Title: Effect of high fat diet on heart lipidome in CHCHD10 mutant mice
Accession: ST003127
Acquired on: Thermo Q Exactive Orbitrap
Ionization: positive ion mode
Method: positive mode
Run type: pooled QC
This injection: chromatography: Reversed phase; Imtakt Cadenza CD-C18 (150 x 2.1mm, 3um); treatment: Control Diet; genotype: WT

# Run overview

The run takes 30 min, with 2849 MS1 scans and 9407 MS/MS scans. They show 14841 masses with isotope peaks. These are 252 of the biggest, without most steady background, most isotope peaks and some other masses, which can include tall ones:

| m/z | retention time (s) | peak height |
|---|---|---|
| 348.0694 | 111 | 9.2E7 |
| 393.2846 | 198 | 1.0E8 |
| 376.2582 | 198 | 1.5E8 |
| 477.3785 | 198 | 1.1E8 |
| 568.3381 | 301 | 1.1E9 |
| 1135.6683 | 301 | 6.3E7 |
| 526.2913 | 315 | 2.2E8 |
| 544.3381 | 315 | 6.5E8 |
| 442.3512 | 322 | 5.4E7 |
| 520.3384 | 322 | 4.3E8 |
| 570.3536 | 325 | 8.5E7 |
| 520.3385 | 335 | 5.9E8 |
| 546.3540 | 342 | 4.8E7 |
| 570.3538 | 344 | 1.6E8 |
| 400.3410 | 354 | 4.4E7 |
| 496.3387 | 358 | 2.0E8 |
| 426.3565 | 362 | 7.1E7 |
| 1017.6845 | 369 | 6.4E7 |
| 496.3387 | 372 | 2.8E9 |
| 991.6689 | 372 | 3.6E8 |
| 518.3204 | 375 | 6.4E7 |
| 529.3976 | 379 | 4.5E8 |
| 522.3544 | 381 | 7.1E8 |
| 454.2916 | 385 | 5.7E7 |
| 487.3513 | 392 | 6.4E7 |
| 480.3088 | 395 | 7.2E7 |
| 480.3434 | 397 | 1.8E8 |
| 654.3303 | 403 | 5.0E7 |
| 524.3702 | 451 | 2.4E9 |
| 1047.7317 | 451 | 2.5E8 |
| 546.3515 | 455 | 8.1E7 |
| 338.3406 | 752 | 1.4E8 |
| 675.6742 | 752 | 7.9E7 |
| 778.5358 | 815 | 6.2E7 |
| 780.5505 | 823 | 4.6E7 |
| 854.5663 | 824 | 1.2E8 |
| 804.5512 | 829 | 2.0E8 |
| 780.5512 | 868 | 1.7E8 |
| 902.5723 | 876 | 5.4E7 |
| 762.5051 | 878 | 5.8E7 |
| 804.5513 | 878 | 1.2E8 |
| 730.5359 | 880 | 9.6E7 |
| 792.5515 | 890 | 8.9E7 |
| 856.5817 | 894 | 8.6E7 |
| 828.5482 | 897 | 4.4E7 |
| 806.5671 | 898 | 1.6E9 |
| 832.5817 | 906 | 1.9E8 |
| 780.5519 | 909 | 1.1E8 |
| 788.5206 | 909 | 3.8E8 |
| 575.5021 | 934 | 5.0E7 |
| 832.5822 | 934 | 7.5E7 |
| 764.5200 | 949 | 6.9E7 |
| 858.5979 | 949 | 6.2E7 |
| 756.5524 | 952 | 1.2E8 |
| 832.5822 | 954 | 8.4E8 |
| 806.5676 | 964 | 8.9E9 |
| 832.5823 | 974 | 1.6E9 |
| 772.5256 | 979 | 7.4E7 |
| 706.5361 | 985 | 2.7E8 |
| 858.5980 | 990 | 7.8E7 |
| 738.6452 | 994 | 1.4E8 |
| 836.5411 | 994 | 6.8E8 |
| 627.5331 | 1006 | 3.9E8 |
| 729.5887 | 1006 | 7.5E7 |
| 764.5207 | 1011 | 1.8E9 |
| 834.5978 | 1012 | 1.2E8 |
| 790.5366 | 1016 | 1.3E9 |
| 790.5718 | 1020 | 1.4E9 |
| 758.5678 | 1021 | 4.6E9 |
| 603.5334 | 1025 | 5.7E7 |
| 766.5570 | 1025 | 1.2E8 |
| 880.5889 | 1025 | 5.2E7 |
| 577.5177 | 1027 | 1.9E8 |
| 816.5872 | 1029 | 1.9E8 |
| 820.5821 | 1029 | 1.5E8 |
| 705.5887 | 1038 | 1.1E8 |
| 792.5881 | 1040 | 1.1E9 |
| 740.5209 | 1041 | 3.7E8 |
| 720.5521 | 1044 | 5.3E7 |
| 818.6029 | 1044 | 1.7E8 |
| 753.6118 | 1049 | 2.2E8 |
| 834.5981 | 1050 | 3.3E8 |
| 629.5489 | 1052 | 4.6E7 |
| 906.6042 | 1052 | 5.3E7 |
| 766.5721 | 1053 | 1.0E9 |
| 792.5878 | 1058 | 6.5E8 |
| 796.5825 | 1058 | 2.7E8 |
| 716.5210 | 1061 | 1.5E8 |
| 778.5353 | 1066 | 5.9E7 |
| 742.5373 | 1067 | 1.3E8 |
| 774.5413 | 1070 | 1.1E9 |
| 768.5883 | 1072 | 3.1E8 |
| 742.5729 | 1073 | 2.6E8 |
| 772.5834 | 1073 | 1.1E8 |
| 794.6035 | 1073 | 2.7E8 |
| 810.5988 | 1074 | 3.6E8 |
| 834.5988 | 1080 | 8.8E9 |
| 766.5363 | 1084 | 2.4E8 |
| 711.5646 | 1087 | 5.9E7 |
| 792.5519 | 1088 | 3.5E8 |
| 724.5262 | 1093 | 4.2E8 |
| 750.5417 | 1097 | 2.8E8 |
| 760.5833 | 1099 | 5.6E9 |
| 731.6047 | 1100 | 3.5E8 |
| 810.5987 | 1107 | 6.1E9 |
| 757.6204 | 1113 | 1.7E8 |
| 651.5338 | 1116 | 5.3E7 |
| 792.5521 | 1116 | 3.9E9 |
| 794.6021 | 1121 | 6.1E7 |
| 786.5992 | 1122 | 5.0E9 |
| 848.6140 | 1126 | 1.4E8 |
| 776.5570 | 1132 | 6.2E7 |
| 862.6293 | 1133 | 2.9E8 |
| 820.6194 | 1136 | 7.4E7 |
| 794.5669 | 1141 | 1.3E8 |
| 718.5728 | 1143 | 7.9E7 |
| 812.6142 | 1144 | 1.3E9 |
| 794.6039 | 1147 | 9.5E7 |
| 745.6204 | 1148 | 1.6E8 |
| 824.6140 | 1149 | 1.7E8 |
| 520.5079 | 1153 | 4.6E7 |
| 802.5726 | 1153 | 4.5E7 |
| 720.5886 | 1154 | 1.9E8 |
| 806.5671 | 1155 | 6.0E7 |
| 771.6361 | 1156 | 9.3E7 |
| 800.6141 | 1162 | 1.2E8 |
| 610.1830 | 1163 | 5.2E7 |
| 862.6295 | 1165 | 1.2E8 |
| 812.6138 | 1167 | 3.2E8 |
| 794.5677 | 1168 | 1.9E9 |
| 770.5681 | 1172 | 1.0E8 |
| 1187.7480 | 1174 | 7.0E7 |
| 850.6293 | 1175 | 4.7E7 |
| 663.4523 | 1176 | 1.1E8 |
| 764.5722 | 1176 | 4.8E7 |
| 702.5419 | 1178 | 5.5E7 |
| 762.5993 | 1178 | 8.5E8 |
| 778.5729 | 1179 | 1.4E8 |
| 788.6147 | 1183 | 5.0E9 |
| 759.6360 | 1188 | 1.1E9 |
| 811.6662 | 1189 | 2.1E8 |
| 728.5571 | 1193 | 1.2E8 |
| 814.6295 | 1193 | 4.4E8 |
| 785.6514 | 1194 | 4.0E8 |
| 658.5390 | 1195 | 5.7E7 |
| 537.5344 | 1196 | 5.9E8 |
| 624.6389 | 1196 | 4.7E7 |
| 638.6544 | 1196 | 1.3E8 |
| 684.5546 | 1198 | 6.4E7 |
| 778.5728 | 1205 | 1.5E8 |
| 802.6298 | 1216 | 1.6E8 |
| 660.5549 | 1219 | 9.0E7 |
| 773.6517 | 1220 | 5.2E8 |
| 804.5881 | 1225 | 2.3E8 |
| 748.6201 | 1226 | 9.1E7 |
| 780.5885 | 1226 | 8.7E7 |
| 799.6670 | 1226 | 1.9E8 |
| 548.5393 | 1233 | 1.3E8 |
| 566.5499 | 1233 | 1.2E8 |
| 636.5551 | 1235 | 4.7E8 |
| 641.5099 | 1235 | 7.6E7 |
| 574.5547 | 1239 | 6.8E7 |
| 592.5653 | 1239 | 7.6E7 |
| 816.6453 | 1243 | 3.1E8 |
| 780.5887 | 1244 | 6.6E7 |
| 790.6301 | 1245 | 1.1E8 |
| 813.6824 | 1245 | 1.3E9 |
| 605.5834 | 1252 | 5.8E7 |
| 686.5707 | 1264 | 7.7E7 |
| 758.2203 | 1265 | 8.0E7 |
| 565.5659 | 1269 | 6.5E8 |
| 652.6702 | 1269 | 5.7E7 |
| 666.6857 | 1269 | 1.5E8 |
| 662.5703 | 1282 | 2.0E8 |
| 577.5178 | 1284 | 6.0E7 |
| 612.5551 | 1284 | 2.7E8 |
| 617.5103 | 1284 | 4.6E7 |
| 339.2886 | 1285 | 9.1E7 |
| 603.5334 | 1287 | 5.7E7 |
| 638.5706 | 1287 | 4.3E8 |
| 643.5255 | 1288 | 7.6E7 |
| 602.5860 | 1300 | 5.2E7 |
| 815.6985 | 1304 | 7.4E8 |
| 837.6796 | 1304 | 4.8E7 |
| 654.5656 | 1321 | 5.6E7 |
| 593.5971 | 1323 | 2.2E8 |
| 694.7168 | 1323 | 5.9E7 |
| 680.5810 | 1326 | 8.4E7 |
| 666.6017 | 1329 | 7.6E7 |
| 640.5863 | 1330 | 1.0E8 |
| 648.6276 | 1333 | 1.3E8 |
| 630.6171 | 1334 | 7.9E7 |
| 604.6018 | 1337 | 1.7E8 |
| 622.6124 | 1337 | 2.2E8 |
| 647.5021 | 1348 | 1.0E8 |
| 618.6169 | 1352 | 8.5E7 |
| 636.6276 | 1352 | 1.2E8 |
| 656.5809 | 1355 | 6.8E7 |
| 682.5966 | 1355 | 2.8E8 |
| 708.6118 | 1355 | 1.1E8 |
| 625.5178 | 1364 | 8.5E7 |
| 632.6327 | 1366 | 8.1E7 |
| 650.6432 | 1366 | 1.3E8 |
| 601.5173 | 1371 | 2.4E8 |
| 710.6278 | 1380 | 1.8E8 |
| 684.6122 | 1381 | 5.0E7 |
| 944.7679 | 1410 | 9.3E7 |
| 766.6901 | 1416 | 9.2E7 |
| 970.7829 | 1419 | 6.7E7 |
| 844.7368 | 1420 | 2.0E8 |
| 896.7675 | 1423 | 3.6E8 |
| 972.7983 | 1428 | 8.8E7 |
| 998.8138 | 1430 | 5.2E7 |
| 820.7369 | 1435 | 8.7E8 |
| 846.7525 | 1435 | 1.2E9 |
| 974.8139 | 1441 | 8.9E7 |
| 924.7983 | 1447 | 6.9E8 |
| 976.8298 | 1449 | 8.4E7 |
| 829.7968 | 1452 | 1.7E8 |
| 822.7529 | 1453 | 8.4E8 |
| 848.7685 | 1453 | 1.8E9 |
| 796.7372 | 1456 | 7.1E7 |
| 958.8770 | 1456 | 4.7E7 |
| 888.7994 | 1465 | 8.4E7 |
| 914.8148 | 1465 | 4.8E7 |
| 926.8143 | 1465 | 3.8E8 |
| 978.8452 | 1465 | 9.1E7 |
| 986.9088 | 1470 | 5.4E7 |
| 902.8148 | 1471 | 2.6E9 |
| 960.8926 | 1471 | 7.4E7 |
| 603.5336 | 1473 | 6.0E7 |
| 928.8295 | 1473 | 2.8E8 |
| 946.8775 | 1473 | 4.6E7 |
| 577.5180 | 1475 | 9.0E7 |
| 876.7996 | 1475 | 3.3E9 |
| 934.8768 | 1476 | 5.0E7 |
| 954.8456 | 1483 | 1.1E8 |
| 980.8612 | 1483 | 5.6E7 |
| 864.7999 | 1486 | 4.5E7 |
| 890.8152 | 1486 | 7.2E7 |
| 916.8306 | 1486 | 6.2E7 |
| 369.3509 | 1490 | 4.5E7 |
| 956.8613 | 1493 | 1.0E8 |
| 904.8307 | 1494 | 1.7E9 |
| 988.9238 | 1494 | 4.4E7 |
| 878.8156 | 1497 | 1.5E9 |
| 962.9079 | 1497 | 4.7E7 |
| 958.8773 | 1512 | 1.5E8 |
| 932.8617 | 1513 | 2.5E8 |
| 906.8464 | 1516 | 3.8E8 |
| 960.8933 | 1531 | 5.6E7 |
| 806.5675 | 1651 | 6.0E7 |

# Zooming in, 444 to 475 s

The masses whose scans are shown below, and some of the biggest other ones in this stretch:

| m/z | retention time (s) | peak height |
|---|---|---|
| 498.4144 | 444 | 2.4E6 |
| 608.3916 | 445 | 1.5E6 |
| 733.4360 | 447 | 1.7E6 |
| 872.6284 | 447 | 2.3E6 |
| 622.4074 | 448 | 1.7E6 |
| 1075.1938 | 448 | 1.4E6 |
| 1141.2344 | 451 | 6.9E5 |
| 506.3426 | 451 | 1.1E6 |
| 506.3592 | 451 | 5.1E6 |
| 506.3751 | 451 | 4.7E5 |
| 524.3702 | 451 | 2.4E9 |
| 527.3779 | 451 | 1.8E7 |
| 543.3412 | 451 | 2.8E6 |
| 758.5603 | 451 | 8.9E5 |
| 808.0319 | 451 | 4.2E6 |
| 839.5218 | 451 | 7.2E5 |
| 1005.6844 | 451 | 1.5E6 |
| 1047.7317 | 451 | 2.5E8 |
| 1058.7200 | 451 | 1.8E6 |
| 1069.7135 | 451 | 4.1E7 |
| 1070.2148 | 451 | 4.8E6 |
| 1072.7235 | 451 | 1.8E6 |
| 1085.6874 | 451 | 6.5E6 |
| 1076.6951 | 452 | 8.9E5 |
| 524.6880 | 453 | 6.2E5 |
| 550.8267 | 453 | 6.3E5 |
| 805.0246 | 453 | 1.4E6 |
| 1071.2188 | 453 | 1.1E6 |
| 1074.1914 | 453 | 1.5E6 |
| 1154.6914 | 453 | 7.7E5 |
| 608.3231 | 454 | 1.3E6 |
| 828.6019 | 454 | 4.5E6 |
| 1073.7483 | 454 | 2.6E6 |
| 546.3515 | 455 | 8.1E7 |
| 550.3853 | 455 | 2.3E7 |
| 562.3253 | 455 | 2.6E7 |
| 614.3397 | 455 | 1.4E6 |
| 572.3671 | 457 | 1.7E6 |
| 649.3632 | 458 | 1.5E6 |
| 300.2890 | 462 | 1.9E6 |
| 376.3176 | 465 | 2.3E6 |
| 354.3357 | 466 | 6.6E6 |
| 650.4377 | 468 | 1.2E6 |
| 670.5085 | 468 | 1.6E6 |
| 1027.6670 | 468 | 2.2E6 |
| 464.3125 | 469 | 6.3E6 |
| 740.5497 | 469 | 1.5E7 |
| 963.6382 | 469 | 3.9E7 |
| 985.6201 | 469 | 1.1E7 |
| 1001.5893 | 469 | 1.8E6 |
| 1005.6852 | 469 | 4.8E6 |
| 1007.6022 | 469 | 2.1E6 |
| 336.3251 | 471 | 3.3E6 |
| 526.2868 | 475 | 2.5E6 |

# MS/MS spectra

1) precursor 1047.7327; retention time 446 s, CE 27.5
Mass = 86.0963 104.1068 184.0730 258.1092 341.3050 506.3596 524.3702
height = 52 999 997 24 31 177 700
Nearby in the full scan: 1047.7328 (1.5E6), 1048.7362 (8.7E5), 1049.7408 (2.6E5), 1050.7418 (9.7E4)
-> The ion is C52H109N2O14P2+. Class: Glycerophospholipids.
Peak assignments: 86.0963 = C5H12N+; 104.1068 = C5H14NO+; 506.3596 = C26H53NO6P+

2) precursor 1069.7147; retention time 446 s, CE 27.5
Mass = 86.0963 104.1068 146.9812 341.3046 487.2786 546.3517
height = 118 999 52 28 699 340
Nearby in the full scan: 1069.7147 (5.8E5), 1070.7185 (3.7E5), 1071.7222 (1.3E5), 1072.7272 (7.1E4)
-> Elutes with scan 1, and the two masses fit one molecule, C52H108N2O14P2, as [M+H]+ there and [M+Na]+ here. That would make the ion C52H108N2NaO14P2+.
Peak assignments: 86.0963 = C5H12N+; 104.1068 = C5H14NO+; 146.9812 = C2H5NaO4P+

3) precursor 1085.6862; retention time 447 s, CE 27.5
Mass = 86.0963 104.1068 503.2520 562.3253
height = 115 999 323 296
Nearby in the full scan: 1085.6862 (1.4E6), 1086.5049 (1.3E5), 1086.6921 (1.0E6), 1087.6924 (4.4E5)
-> Elutes with scan 1, and the two masses fit one molecule, C52H108N2O14P2, as [M+H]+ there and [M+K]+ here. So this ion is probably C52H108KN2O14P2+.
Peak assignments: 86.0963 = C5H12N+; 104.1068 = C5H14NO+

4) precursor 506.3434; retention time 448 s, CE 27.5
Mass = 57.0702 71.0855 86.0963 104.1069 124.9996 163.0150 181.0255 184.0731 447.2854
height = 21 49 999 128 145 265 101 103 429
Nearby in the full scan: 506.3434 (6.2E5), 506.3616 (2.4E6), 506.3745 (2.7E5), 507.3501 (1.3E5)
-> Low-mass fragments fit 104.1069 C5H14NO+, 86.0963 C5H12N+. The spectrum may be mixed.

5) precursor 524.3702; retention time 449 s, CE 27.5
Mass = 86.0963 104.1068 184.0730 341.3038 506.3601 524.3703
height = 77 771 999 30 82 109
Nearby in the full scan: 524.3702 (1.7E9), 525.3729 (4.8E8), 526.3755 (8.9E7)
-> Level 3: LPC 18:0 | C26H54NO7P | [M+H]+.
Peak assignments: 86.0963 = C5H12N+; 104.1068 = C5H14NO+; 506.3601 = C26H53NO6P+; 524.3703 = C26H55NO7P+ (precursor)

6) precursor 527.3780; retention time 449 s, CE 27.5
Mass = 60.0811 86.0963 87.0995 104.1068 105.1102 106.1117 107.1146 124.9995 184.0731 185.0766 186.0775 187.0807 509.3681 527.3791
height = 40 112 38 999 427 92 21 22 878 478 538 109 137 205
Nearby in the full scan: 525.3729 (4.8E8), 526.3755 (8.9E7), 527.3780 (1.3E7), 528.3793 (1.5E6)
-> Mass differences fit H2O to 509.3681. Low-mass fragments fit 104.1068 C5H14NO+, 86.0963 C5H12N+.

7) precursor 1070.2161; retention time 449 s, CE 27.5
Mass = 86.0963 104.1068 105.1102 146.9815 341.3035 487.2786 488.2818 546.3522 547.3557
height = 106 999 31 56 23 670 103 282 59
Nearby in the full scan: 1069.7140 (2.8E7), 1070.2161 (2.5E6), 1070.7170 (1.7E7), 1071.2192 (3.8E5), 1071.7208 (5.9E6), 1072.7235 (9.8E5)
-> Low-mass fragments fit 104.1068 C5H14NO+, 86.0963 C5H12N+. The spectrum may be mixed.

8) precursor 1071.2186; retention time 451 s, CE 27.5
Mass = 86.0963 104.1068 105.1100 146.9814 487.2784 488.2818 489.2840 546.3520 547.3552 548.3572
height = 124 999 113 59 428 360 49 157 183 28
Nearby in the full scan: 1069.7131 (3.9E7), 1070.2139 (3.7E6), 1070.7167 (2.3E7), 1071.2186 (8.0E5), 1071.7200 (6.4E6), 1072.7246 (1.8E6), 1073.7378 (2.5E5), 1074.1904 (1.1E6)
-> Low-mass fragments fit 104.1068 C5H14NO+, 86.0963 C5H12N+. The spectrum may be mixed.

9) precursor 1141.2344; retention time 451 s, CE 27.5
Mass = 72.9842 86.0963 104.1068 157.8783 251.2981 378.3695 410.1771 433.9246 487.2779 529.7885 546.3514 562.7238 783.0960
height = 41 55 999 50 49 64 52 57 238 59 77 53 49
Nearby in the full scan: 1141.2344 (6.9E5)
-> Low-mass fragments fit 104.1068 C5H14NO+, 86.0963 C5H12N+.

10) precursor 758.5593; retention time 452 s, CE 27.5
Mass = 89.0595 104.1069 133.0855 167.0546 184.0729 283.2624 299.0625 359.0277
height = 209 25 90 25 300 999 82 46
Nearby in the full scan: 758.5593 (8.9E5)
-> Low-mass fragments fit 133.0855 C6H13O3+, 89.0595 C4H9O2+.

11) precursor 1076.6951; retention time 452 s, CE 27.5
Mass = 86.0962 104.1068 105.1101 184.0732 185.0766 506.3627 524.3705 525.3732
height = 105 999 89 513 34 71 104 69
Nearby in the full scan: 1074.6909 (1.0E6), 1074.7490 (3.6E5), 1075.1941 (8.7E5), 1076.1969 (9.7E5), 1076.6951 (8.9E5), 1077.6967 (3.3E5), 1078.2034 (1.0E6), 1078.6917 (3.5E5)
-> Low-mass fragments fit 104.1068 C5H14NO+, 86.0962 C5H12N+. The spectrum may be mixed.

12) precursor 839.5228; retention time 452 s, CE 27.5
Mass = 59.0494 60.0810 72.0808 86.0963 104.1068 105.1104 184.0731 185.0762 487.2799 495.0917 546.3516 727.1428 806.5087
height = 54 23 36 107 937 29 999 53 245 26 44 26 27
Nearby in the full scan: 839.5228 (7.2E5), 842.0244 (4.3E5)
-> Low-mass fragments fit 104.1068 C5H14NO+, 86.0963 C5H12N+, 59.0494 C3H7O+.

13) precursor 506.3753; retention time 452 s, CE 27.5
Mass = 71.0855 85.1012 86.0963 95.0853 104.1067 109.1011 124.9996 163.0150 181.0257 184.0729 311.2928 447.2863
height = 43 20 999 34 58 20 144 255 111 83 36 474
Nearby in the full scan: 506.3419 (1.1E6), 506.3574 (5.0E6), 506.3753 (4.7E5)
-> Low-mass fragments fit 104.1067 C5H14NO+, 86.0963 C5H12N+. The spectrum may be mixed.

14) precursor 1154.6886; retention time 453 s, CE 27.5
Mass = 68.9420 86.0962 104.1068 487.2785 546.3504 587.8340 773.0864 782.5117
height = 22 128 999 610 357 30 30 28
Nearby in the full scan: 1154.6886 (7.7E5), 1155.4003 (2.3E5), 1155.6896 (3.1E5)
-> Low-mass fragments fit 104.1068 C5H14NO+, 86.0962 C5H12N+.

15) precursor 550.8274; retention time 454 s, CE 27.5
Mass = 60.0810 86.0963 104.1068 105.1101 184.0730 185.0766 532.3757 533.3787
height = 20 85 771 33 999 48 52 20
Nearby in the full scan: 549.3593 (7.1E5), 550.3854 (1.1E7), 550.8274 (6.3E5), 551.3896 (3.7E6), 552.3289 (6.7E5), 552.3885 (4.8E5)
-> Low-mass fragments fit 104.1068 C5H14NO+, 86.0963 C5H12N+. The spectrum may be mixed.

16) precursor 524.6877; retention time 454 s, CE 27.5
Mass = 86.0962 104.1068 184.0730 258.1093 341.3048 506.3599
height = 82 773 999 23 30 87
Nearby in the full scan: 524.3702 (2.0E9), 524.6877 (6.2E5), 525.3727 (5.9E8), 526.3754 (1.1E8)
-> Low-mass fragments fit 104.1068 C5H14NO+, 86.0962 C5H12N+. The spectrum may be mixed.

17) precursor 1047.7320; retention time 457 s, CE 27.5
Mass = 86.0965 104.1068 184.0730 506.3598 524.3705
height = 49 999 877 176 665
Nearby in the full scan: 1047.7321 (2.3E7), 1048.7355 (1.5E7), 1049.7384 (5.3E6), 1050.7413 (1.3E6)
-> Elutes with scan 5, and the two masses fit one molecule, C26H54NO7P, as [M+H]+ there and [2M+H]+ here. That would make the ion C52H109N2O14P2+.
Peak assignments: 86.0965 = C5H12N+; 104.1068 = C5H14NO+; 506.3598 = C26H53NO6P+

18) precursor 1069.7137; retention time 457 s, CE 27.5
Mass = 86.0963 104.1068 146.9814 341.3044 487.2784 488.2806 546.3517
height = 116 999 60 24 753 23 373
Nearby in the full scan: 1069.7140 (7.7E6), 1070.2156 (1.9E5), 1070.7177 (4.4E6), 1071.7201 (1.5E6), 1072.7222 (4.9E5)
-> Elutes with scan 5, and together they fit one molecule, C26H54NO7P, as [M+H]+ there and [2M+Na]+ here. That would make the ion C52H108N2NaO14P2+.
Peak assignments: 86.0963 = C5H12N+; 104.1068 = C5H14NO+; 146.9814 = C2H5NaO4P+

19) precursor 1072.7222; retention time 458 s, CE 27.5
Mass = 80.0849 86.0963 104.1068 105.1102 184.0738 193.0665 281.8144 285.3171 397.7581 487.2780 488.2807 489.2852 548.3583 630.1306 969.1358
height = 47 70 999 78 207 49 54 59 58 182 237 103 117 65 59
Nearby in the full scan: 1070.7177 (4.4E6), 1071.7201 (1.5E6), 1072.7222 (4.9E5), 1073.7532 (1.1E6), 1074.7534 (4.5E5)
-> Low-mass fragments fit 104.1068 C5H14NO+, 86.0963 C5H12N+.

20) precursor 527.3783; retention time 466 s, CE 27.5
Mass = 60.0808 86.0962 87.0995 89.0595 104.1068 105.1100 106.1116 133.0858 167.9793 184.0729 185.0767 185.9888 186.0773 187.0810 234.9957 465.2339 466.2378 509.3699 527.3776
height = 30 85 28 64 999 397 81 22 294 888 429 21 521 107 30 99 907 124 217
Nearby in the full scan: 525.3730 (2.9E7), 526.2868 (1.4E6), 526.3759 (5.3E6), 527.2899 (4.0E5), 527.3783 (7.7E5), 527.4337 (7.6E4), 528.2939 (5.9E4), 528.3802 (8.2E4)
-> Low-mass fragments fit 104.1068 C5H14NO+, 89.0595 C4H9O2+, 86.0962 C5H12N+.

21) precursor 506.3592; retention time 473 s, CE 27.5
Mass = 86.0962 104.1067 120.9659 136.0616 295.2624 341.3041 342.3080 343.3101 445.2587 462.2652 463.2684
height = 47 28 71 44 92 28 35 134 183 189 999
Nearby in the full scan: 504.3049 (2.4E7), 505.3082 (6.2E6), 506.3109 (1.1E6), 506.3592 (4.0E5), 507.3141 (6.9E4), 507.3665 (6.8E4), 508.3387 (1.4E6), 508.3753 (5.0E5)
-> This mass peaks at the same time as that of scan 5, and the two masses fit one molecule, C26H54NO7P, as [M+H]+ there and [M+H-H2O]+ here. So this ion is probably C26H53NO6P+.

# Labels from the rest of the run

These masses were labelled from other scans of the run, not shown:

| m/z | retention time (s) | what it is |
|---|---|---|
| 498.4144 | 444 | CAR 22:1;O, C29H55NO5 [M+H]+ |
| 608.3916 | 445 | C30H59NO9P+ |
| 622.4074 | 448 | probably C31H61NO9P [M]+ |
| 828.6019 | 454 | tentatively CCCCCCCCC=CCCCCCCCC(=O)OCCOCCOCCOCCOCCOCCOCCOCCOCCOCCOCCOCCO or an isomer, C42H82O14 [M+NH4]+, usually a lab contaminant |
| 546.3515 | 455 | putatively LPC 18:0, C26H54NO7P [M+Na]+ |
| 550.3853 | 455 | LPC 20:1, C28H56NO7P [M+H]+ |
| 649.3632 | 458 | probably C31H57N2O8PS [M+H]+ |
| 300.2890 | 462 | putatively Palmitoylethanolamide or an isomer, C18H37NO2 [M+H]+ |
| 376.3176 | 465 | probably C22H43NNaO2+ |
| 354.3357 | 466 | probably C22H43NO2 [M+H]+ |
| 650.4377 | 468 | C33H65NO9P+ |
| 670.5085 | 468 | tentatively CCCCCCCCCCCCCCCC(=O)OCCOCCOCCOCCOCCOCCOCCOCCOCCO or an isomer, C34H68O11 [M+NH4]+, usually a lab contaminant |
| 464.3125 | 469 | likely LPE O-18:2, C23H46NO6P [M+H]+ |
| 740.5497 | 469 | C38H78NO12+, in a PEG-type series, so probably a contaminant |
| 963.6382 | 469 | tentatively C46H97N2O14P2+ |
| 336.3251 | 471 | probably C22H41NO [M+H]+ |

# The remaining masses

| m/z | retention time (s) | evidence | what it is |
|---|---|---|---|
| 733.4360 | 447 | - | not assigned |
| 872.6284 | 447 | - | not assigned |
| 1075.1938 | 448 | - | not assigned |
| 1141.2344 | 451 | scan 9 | not assigned |
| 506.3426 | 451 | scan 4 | not assigned |
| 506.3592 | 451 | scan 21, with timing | probably [M+H-H2O]+ of the molecule that gives 524.3702 (LPC 18:0) |
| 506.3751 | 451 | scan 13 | not assigned |
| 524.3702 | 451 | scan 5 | LPC 18:0, C26H54NO7P [M+H]+ |
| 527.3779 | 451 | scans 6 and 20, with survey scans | probably an isotope peak of 524.3702 |
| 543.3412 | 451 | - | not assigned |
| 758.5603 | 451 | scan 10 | not assigned |
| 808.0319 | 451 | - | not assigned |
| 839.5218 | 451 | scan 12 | not assigned |
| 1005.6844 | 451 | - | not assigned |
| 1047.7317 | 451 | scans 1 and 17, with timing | probably [2M+H]+ of the molecule that gives 524.3702 (LPC 18:0) |
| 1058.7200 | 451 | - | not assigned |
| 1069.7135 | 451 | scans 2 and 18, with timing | probably [2M+Na]+ of the molecule that gives 524.3702 (LPC 18:0) |
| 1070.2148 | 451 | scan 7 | not assigned |
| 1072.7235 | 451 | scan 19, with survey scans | probably an isotope peak of 1069.7135 |
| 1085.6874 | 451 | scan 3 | tentatively C52H108KN2O14P2+ |
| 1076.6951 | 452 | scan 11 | not assigned |
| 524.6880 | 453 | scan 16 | not assigned |
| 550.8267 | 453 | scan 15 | not assigned |
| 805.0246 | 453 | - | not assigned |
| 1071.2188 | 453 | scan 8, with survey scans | probably an isotope peak of 1070.2148 |
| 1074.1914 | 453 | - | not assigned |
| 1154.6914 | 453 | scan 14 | not assigned |
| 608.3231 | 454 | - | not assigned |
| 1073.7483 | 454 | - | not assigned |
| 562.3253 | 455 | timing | probably [M+K]+ of the molecule that gives 546.3515 (putatively LPC 18:0) |
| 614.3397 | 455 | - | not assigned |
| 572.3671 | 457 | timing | probably [M+Na]+ of the molecule that gives 550.3853 (LPC 20:1) |
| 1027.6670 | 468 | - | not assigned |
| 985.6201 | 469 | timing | probably [M+Na]+ of the molecule that gives 963.6382 (tentatively C46H96N2O14P2) |
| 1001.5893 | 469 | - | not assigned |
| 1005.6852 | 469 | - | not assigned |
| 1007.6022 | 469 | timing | probably [M+2Na-H]+ of the molecule that gives 963.6382 (tentatively C46H96N2O14P2) |
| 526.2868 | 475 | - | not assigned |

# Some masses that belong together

- At 451 s, 4 masses probably come from one molecule, LPC 18:0 (C26H54NO7P): 524.3702 [M+H]+, 506.3592 [M+H-H2O]+, 1047.7317 [2M+H]+ and 1069.7135 [2M+Na]+.
- At 455 s, 2 masses probably come from one molecule, putatively LPC 18:0 (C26H54NO7P): 546.3515 [M+Na]+ and 562.3253 [M+K]+.
- At 455 s, 2 masses probably come from one molecule, LPC 20:1 (C28H56NO7P): 550.3853 [M+H]+ and 572.3671 [M+Na]+.
- At 469 s, 3 masses probably come from one molecule, C46H96N2O14P2: 963.6382 [M+H]+, 985.6201 [M+Na]+ and 1007.6022 [M+2Na-H]+.